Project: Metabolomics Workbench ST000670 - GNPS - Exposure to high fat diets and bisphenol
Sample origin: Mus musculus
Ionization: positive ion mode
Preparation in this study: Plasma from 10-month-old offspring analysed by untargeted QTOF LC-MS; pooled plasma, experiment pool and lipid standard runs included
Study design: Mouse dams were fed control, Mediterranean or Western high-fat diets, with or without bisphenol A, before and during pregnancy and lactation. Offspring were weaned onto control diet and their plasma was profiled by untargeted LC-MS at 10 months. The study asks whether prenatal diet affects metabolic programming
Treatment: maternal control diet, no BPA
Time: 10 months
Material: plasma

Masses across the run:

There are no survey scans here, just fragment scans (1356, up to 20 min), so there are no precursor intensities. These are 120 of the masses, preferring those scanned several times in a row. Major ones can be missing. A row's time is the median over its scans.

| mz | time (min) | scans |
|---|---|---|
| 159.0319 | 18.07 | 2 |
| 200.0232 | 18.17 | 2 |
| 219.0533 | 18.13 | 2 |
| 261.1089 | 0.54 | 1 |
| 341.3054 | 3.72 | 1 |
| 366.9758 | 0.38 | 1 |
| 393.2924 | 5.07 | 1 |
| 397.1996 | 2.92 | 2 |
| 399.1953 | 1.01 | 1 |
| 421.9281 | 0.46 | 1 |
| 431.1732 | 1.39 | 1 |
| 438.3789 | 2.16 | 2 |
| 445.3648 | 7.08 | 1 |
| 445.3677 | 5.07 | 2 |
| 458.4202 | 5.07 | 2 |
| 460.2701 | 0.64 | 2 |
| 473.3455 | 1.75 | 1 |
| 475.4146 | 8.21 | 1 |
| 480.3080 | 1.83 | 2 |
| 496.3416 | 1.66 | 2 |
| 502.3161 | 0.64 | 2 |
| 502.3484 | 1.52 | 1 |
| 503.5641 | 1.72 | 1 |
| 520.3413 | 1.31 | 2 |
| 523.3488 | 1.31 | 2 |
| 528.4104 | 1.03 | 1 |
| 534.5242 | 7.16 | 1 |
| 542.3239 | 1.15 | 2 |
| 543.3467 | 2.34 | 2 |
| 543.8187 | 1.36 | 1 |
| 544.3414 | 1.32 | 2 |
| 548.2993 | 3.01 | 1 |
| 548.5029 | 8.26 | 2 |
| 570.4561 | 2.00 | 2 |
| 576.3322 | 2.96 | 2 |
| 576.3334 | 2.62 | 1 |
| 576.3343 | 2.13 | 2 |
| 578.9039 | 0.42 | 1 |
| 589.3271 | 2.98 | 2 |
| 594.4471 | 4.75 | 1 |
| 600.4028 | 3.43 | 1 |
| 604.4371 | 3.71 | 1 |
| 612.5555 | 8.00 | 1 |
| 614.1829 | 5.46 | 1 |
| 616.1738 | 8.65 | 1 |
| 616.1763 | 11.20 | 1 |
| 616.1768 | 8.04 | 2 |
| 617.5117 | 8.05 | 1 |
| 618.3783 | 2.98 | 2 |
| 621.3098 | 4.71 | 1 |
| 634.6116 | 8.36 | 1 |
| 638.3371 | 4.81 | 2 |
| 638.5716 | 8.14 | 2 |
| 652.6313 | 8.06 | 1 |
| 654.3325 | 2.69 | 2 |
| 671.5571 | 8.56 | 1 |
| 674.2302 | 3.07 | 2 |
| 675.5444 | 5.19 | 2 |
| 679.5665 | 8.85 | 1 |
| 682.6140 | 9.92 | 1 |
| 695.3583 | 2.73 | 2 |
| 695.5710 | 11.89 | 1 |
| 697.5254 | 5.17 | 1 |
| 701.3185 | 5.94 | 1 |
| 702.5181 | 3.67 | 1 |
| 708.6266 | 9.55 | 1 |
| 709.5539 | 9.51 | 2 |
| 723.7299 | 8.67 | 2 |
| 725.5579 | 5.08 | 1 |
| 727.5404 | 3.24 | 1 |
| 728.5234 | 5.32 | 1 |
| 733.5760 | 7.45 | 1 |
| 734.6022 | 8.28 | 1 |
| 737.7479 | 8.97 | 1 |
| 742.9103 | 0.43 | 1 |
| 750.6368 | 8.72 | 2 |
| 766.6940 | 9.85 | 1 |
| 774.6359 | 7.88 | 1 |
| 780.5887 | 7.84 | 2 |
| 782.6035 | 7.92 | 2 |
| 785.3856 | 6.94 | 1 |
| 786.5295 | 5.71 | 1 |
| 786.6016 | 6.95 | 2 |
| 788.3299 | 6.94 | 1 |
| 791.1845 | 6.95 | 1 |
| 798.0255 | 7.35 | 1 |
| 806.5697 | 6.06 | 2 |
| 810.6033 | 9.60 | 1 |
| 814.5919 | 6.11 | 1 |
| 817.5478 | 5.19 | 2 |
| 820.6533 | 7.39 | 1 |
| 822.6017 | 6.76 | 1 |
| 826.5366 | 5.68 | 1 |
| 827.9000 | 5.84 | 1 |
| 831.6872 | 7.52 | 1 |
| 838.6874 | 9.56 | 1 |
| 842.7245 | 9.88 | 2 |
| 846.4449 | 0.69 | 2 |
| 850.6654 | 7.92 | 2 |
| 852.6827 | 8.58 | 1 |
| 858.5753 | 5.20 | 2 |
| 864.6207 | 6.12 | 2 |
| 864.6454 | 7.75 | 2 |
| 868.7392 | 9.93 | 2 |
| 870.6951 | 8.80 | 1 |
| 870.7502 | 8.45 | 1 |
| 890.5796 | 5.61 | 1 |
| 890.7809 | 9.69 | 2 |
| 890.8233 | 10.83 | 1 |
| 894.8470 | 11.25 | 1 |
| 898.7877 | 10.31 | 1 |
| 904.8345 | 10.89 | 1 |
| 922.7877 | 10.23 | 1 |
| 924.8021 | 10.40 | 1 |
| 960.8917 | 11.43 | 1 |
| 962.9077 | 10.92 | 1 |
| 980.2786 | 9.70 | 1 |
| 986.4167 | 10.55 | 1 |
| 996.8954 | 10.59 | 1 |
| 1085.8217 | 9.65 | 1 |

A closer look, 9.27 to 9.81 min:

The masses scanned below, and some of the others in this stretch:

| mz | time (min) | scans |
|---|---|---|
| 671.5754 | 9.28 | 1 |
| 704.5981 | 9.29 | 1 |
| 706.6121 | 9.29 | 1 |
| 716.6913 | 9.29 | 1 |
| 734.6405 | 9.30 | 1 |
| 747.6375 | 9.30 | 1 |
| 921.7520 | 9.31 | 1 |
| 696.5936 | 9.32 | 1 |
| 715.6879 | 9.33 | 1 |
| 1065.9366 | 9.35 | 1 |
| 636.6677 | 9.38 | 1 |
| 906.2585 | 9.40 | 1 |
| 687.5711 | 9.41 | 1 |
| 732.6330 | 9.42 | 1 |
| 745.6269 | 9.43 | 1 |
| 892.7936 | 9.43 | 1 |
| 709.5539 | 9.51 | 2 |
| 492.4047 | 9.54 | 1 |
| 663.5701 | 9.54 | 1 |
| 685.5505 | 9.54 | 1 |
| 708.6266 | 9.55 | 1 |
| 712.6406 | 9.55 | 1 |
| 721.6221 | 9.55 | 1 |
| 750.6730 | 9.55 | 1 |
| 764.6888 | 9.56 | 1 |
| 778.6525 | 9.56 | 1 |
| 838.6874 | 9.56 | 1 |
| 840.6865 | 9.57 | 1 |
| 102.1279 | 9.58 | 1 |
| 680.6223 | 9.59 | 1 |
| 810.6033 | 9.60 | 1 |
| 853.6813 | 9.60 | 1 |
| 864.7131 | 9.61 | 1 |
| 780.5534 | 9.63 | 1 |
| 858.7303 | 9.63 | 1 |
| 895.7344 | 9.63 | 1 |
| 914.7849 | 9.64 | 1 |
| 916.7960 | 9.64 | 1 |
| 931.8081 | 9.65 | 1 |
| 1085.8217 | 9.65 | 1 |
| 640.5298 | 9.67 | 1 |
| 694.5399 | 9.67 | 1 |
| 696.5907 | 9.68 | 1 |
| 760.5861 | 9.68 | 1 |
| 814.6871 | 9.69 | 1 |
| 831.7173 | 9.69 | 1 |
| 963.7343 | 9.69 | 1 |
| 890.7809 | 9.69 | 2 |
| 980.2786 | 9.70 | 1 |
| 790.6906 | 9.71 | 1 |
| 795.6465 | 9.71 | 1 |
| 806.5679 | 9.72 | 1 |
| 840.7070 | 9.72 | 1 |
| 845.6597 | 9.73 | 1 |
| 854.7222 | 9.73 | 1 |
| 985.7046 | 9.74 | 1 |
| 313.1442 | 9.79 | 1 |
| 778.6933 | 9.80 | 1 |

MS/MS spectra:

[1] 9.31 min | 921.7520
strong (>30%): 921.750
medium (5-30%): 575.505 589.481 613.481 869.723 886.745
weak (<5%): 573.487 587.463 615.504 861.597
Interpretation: Tentative composition C57H102NaO7+.

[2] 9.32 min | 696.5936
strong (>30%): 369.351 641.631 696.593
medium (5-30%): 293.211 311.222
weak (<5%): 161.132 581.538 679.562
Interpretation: Ion C45H78NO4+, likely [M+NH4]+ of C45H74O4; structure open.

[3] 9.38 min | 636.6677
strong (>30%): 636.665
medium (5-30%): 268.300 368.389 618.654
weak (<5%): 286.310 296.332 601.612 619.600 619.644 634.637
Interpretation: Composition C42H86NO2+; not identified further.

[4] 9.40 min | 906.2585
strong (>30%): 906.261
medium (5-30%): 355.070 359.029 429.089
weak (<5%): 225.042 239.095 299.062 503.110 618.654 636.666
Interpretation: Likely siloxane background ion.

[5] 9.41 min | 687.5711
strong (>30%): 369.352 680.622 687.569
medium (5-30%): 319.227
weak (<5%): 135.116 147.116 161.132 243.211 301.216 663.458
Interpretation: Tentative composition C47H75O3+. Another ion of the same compound would help confirm this.

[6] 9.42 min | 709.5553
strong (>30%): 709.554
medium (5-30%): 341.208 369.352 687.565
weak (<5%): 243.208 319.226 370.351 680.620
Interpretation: Tentatively the lipid CE 20:5;O (C47H74O3, [M+Na]+). Another ion of the same compound would help confirm this.

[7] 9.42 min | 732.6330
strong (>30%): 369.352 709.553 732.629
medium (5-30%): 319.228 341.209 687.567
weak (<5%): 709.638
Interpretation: Tentative composition C49H82NO3+. A better scan would help confirm this. Some main peaks are unassigned, so the spectrum may be mixed.

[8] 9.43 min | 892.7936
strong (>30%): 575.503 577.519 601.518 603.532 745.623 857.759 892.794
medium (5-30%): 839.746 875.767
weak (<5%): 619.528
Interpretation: Composition C55H106NO7+; not identified further.

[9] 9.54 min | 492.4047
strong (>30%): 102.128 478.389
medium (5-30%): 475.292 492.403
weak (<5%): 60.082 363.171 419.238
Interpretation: Tentative composition C30H54NO4+.

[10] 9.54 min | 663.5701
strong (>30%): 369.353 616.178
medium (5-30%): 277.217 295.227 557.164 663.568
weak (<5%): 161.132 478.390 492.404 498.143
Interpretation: Ion C45H75O3+, likely [M+H]+ of C45H74O3; structure open. Some main peaks are unassigned, so the spectrum may be mixed.

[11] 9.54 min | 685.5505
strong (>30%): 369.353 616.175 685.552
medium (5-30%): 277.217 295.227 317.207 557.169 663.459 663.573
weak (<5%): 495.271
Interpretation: Appears at about the same time as scan 10, and the two masses fit one molecule, C45H74O3, as [M+H]+ there and [M+Na]+ here. So this ion is probably C45H74NaO3+.

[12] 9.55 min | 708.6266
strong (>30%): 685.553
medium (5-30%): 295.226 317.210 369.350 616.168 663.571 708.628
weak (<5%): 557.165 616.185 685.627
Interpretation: Ion C47H82NO3+, likely [M+NH4]+ of C47H78O3; structure open. Some main peaks are unassigned, so the spectrum may be mixed.

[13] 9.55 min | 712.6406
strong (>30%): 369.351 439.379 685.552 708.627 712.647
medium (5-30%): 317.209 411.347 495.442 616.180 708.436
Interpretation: Composition C43H86NO6+; not identified further. A better scan would help confirm this.

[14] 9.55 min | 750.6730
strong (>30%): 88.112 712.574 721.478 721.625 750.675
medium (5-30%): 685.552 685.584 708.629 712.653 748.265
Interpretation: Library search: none. No confident formula. Mass differences fit C3H6 to 708.629. Low-mass fragments fit 88.112 C5H14N+.

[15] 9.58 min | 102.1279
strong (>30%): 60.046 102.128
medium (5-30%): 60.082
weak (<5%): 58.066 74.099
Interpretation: Tentative composition C6H16N+.

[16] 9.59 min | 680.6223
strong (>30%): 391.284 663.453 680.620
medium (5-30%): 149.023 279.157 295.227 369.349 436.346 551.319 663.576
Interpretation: Tentative composition C42H82NO5+. A better scan would help confirm this.

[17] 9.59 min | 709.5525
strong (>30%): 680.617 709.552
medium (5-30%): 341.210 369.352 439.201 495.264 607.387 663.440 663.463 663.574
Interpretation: Tentative composition C47H74NaO3+. A better scan would help confirm this. Some main peaks are unassigned, so the spectrum may be mixed.

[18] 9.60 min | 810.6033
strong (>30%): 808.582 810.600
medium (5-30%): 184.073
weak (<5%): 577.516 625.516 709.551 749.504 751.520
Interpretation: Composition C46H85NO8P+; not identified further.

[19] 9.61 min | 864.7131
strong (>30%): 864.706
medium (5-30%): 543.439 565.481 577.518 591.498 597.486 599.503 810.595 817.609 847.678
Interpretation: Tentative composition C55H94NO6+.

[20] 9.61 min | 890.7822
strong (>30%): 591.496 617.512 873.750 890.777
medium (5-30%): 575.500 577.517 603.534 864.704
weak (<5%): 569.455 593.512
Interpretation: Ion C55H104NO7+, likely [M+NH4]+ of C55H100O7; structure open.

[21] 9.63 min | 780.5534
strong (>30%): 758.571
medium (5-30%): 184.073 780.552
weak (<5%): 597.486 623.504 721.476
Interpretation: Tentative composition C42H80NNaO8P+. A better scan would help confirm this. Some main peaks are unassigned, so the spectrum may be mixed.

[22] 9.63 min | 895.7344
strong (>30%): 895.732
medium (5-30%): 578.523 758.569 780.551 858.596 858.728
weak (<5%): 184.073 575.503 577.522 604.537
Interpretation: Elutes with scan 20, and the two masses fit one molecule, C55H100O7, as [M+NH4]+ there and [M+Na]+ here. The ion is then C55H100NaO7+.

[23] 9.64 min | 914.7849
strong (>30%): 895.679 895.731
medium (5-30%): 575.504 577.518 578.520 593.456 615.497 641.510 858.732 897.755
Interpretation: Composition C57H104NO7+; not identified further. Some main peaks are unassigned, so the spectrum may be mixed.

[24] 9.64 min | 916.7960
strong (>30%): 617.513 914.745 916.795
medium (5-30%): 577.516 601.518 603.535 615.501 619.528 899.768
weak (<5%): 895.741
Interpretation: Ion C57H106NO7+, likely [M+NH4]+ of C57H102O7; structure open. Likely class: Glycerolipids.

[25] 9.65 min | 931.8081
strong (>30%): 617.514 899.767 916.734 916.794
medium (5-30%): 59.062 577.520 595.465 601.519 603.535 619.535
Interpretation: Tentative composition C57H107N2O7+. Another ion of the same compound would help confirm this.

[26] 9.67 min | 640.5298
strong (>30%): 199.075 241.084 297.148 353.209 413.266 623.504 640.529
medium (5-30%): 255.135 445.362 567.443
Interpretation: Ion C41H70NO4+, likely [M+NH4]+ of C41H66O4; structure open.

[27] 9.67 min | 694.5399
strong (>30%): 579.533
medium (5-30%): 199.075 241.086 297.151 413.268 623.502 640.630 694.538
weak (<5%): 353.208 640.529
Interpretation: Tentative composition C37H77NO8P+.

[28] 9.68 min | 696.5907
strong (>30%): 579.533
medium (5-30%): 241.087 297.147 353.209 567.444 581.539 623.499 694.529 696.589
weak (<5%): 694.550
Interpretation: Tentative composition C45H78NO4+. A better scan would help confirm this.

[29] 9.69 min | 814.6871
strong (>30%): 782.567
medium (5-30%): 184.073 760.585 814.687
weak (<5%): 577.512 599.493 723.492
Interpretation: Tentative composition C51H92NO6+. A better scan would help confirm this. Some main peaks are unassigned, so the spectrum may be mixed.

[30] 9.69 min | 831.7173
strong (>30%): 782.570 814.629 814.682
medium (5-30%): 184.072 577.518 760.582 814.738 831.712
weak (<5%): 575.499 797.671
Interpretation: Tentative composition C51H95N2O6+. Another ion of the same compound would help confirm this. Some main peaks are unassigned, so the spectrum may be mixed.

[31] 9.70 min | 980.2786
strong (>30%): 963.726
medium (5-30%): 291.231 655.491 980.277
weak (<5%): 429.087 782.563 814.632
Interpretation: Likely siloxane background ion. A better scan would help confirm this.

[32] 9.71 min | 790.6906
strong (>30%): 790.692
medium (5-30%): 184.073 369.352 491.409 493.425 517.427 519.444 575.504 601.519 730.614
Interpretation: triacylglycerol; TG 46:3; C49H88O6; [M+NH4]+.

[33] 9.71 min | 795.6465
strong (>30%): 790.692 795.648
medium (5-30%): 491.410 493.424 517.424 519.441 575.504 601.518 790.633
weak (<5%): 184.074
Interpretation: Elutes with scan 32, and the two masses fit one molecule, C49H88O6, as [M+NH4]+ there and [M+Na]+ here. So this ion is probably C49H88NaO6+.

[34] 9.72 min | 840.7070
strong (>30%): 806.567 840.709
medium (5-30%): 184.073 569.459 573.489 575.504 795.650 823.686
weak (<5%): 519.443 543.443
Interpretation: Level 3: TG 50:6 | C53H90O6 | [M+NH4]+.

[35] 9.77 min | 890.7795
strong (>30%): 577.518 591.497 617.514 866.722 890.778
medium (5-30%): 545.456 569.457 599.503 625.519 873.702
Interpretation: Tentative composition C55H104NO7+.

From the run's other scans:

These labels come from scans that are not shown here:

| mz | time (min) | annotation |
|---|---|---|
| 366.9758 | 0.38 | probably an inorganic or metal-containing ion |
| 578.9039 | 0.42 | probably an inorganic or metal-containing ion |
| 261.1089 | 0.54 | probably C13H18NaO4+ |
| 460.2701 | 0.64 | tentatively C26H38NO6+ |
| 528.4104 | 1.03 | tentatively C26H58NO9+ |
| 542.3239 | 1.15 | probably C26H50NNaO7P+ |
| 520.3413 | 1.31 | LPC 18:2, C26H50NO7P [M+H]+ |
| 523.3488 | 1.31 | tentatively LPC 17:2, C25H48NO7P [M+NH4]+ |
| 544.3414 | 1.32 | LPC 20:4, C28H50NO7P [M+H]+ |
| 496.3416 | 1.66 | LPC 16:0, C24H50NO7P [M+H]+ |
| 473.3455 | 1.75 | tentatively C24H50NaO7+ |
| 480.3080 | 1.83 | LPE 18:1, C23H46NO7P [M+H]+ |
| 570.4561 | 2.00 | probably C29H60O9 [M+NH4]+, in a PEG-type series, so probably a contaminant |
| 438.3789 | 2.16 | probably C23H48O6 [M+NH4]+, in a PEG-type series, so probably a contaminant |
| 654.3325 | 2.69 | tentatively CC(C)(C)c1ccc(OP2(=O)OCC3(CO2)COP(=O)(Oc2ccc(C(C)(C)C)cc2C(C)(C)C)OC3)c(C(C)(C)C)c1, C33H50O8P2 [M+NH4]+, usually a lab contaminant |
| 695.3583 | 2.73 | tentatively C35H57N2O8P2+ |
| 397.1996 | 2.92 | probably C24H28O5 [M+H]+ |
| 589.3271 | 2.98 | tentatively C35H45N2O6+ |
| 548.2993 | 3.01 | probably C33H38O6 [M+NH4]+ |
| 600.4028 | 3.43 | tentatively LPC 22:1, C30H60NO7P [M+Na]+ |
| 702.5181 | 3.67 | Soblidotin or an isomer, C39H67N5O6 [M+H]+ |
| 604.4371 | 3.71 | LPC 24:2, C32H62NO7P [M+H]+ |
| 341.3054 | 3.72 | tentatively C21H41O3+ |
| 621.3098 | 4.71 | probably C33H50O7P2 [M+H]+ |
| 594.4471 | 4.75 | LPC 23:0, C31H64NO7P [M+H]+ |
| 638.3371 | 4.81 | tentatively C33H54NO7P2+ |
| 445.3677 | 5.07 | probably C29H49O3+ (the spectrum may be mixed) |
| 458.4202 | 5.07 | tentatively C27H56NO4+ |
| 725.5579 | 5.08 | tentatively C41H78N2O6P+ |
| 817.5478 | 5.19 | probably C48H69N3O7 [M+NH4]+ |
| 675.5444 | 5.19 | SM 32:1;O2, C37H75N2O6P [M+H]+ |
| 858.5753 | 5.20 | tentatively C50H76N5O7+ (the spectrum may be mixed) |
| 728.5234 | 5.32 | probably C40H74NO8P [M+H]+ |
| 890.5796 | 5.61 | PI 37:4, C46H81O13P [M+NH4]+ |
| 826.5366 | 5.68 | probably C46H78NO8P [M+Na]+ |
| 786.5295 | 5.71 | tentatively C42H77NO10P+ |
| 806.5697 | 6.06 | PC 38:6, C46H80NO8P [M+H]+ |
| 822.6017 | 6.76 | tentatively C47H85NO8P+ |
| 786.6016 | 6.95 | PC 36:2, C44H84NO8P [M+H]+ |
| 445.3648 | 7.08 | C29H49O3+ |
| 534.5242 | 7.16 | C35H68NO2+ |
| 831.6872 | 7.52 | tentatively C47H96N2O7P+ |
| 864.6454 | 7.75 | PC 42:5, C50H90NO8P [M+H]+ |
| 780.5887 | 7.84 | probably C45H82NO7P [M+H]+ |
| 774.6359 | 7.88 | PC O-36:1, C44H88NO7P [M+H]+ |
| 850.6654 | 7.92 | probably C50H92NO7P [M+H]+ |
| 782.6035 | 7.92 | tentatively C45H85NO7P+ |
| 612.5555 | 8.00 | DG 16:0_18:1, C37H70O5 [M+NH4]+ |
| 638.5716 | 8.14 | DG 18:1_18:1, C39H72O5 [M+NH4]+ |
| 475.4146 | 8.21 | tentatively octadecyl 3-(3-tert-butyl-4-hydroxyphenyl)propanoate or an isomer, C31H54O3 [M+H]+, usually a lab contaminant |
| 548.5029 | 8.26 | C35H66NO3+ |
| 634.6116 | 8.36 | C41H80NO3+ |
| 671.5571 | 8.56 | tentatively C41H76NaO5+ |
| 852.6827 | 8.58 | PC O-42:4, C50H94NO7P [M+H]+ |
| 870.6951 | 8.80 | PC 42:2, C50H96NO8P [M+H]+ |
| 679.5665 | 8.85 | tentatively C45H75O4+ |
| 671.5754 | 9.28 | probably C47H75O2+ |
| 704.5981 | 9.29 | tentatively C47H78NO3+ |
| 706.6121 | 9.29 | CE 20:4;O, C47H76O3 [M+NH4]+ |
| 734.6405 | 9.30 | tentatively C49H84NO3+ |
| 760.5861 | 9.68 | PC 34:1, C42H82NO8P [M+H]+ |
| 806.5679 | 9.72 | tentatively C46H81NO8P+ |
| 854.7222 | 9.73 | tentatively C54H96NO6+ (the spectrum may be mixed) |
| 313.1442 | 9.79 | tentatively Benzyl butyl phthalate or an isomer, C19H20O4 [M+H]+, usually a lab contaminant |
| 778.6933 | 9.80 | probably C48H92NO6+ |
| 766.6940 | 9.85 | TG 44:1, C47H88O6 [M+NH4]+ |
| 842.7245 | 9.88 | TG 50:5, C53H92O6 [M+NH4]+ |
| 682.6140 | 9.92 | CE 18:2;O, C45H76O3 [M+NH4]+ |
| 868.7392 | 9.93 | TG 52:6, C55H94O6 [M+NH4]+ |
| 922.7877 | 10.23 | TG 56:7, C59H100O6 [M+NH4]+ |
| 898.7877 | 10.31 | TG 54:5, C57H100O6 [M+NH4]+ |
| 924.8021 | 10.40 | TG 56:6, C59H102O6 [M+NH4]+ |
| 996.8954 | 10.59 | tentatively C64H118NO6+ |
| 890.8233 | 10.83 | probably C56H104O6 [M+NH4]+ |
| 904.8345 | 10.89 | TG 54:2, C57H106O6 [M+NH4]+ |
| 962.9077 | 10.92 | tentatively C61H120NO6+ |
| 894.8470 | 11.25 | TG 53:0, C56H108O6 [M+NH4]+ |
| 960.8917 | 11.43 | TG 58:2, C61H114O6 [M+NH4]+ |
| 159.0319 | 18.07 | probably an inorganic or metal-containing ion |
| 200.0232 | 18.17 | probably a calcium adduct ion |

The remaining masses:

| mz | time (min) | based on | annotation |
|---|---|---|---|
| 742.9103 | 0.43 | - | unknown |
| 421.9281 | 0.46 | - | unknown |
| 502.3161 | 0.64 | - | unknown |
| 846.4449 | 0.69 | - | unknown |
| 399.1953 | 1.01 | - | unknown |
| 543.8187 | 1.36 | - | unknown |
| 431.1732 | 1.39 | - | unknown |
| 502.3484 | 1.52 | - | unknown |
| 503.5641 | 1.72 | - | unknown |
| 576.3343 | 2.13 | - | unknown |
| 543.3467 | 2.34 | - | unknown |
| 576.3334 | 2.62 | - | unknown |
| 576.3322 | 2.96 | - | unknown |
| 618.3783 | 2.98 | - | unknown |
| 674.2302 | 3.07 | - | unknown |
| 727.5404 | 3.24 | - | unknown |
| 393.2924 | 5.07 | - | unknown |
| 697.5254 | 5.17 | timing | probably [M+Na]+ of the molecule that gives 675.5444 (SM 32:1;O2) |
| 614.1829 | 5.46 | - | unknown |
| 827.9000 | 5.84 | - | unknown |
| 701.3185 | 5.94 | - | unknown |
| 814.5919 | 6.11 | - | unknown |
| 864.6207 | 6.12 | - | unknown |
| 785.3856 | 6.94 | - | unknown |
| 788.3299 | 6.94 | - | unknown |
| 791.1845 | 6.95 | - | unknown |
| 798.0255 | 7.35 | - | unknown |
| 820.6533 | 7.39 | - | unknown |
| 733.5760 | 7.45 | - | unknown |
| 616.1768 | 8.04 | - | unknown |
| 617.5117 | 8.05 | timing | probably [M+Na]+ of the molecule that gives 612.5555 (DG 16:0_18:1) |
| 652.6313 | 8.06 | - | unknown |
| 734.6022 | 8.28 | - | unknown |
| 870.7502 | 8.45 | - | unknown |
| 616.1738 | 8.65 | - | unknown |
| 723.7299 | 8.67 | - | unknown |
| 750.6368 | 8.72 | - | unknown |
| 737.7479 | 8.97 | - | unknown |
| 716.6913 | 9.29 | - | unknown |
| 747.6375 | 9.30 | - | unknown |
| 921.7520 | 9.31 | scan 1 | tentatively C57H102NaO7+ |
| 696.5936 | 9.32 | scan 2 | probably C45H74O4 [M+NH4]+ |
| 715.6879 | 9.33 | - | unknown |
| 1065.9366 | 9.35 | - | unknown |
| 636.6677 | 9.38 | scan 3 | C42H86NO2+ |
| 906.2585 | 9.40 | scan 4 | probably a siloxane background ion |
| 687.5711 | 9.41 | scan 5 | tentatively C47H75O3+ |
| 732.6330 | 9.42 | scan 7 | tentatively C49H82NO3+ (the spectrum may be mixed) |
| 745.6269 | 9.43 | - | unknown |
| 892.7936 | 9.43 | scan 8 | C55H106NO7+ |
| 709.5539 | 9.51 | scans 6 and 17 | tentatively CE 20:5;O, C47H74O3 [M+Na]+ |
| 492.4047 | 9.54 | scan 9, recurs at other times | tentatively C30H54NO4+ (perhaps background, or a peak's tail) |
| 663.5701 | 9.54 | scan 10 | probably C45H74O3 [M+H]+ (the spectrum may be mixed) |
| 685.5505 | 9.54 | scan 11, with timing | probably [M+Na]+ of the molecule that gives 663.5701 (C45H74O3) |
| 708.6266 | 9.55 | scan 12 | probably C47H78O3 [M+NH4]+ (the spectrum may be mixed) |
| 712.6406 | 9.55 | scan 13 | probably C43H86NO6+ |
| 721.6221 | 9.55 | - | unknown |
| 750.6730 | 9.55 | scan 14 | unknown |
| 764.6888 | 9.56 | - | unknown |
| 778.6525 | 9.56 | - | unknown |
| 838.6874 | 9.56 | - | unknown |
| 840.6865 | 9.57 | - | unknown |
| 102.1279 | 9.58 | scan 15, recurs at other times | tentatively C6H16N+ (perhaps background, or a peak's tail) |
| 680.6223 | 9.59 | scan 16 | tentatively C42H82NO5+ |
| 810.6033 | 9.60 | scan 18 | probably C46H85NO8P+ |
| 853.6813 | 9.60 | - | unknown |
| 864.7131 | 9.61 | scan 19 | tentatively C55H94NO6+ |
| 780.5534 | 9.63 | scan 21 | tentatively C42H80NNaO8P+ (the spectrum may be mixed) |
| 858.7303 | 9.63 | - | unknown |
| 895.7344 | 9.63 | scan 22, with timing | probably [M+Na]+ of the molecule that gives 890.7809 (C55H100O7) |
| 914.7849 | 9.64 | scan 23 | probably C57H104NO7+ (the spectrum may be mixed) |
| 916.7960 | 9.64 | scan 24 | probably C57H102O7 [M+NH4]+ |
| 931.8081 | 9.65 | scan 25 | tentatively C57H107N2O7+ |
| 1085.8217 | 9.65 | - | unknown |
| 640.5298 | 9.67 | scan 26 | probably C41H66O4 [M+NH4]+ |
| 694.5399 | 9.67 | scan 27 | tentatively C37H77NO8P+ |
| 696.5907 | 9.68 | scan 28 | tentatively C45H78NO4+ |
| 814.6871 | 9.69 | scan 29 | tentatively C51H92NO6+ (the spectrum may be mixed) |
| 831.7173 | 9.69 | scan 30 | tentatively C51H95N2O6+ (the spectrum may be mixed) |
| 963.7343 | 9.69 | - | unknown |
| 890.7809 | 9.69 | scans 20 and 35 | probably C55H100O7 [M+NH4]+ |
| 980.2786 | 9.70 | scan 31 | probably a siloxane background ion |
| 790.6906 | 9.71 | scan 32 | TG 46:3, C49H88O6 [M+NH4]+ |
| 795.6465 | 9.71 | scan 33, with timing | probably [M+Na]+ of the molecule that gives 790.6906 (TG 46:3) |
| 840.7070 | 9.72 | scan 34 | TG 50:6, C53H90O6 [M+NH4]+ |
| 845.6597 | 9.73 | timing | probably [M+Na]+ of the molecule that gives 840.7070 (TG 50:6) |
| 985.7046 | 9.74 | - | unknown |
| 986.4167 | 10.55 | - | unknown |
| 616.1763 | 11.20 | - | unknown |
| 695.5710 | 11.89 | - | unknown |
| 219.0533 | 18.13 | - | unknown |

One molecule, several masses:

- At 5.19 min, 2 masses probably come from one molecule, SM 32:1;O2 (C37H75N2O6P): 675.5444 [M+H]+ and 697.5254 [M+Na]+.
- At 8.00 min, 2 masses probably come from one molecule, DG 16:0_18:1 (C37H70O5): 612.5555 [M+NH4]+ and 617.5117 [M+Na]+.
- At 9.54 min, 2 masses probably come from one molecule, C45H74O3: 663.5701 [M+H]+ and 685.5505 [M+Na]+.
- At 9.69 min, 2 masses probably come from one molecule, C55H100O7: 890.7809 [M+NH4]+ and 895.7344 [M+Na]+.
- At 9.71 min, 2 masses probably come from one molecule, TG 46:3 (C49H88O6): 790.6906 [M+NH4]+ and 795.6465 [M+Na]+.
- At 9.72 min, 2 masses probably come from one molecule, TG 50:6 (C53H90O6): 840.7070 [M+NH4]+ and 845.6597 [M+Na]+.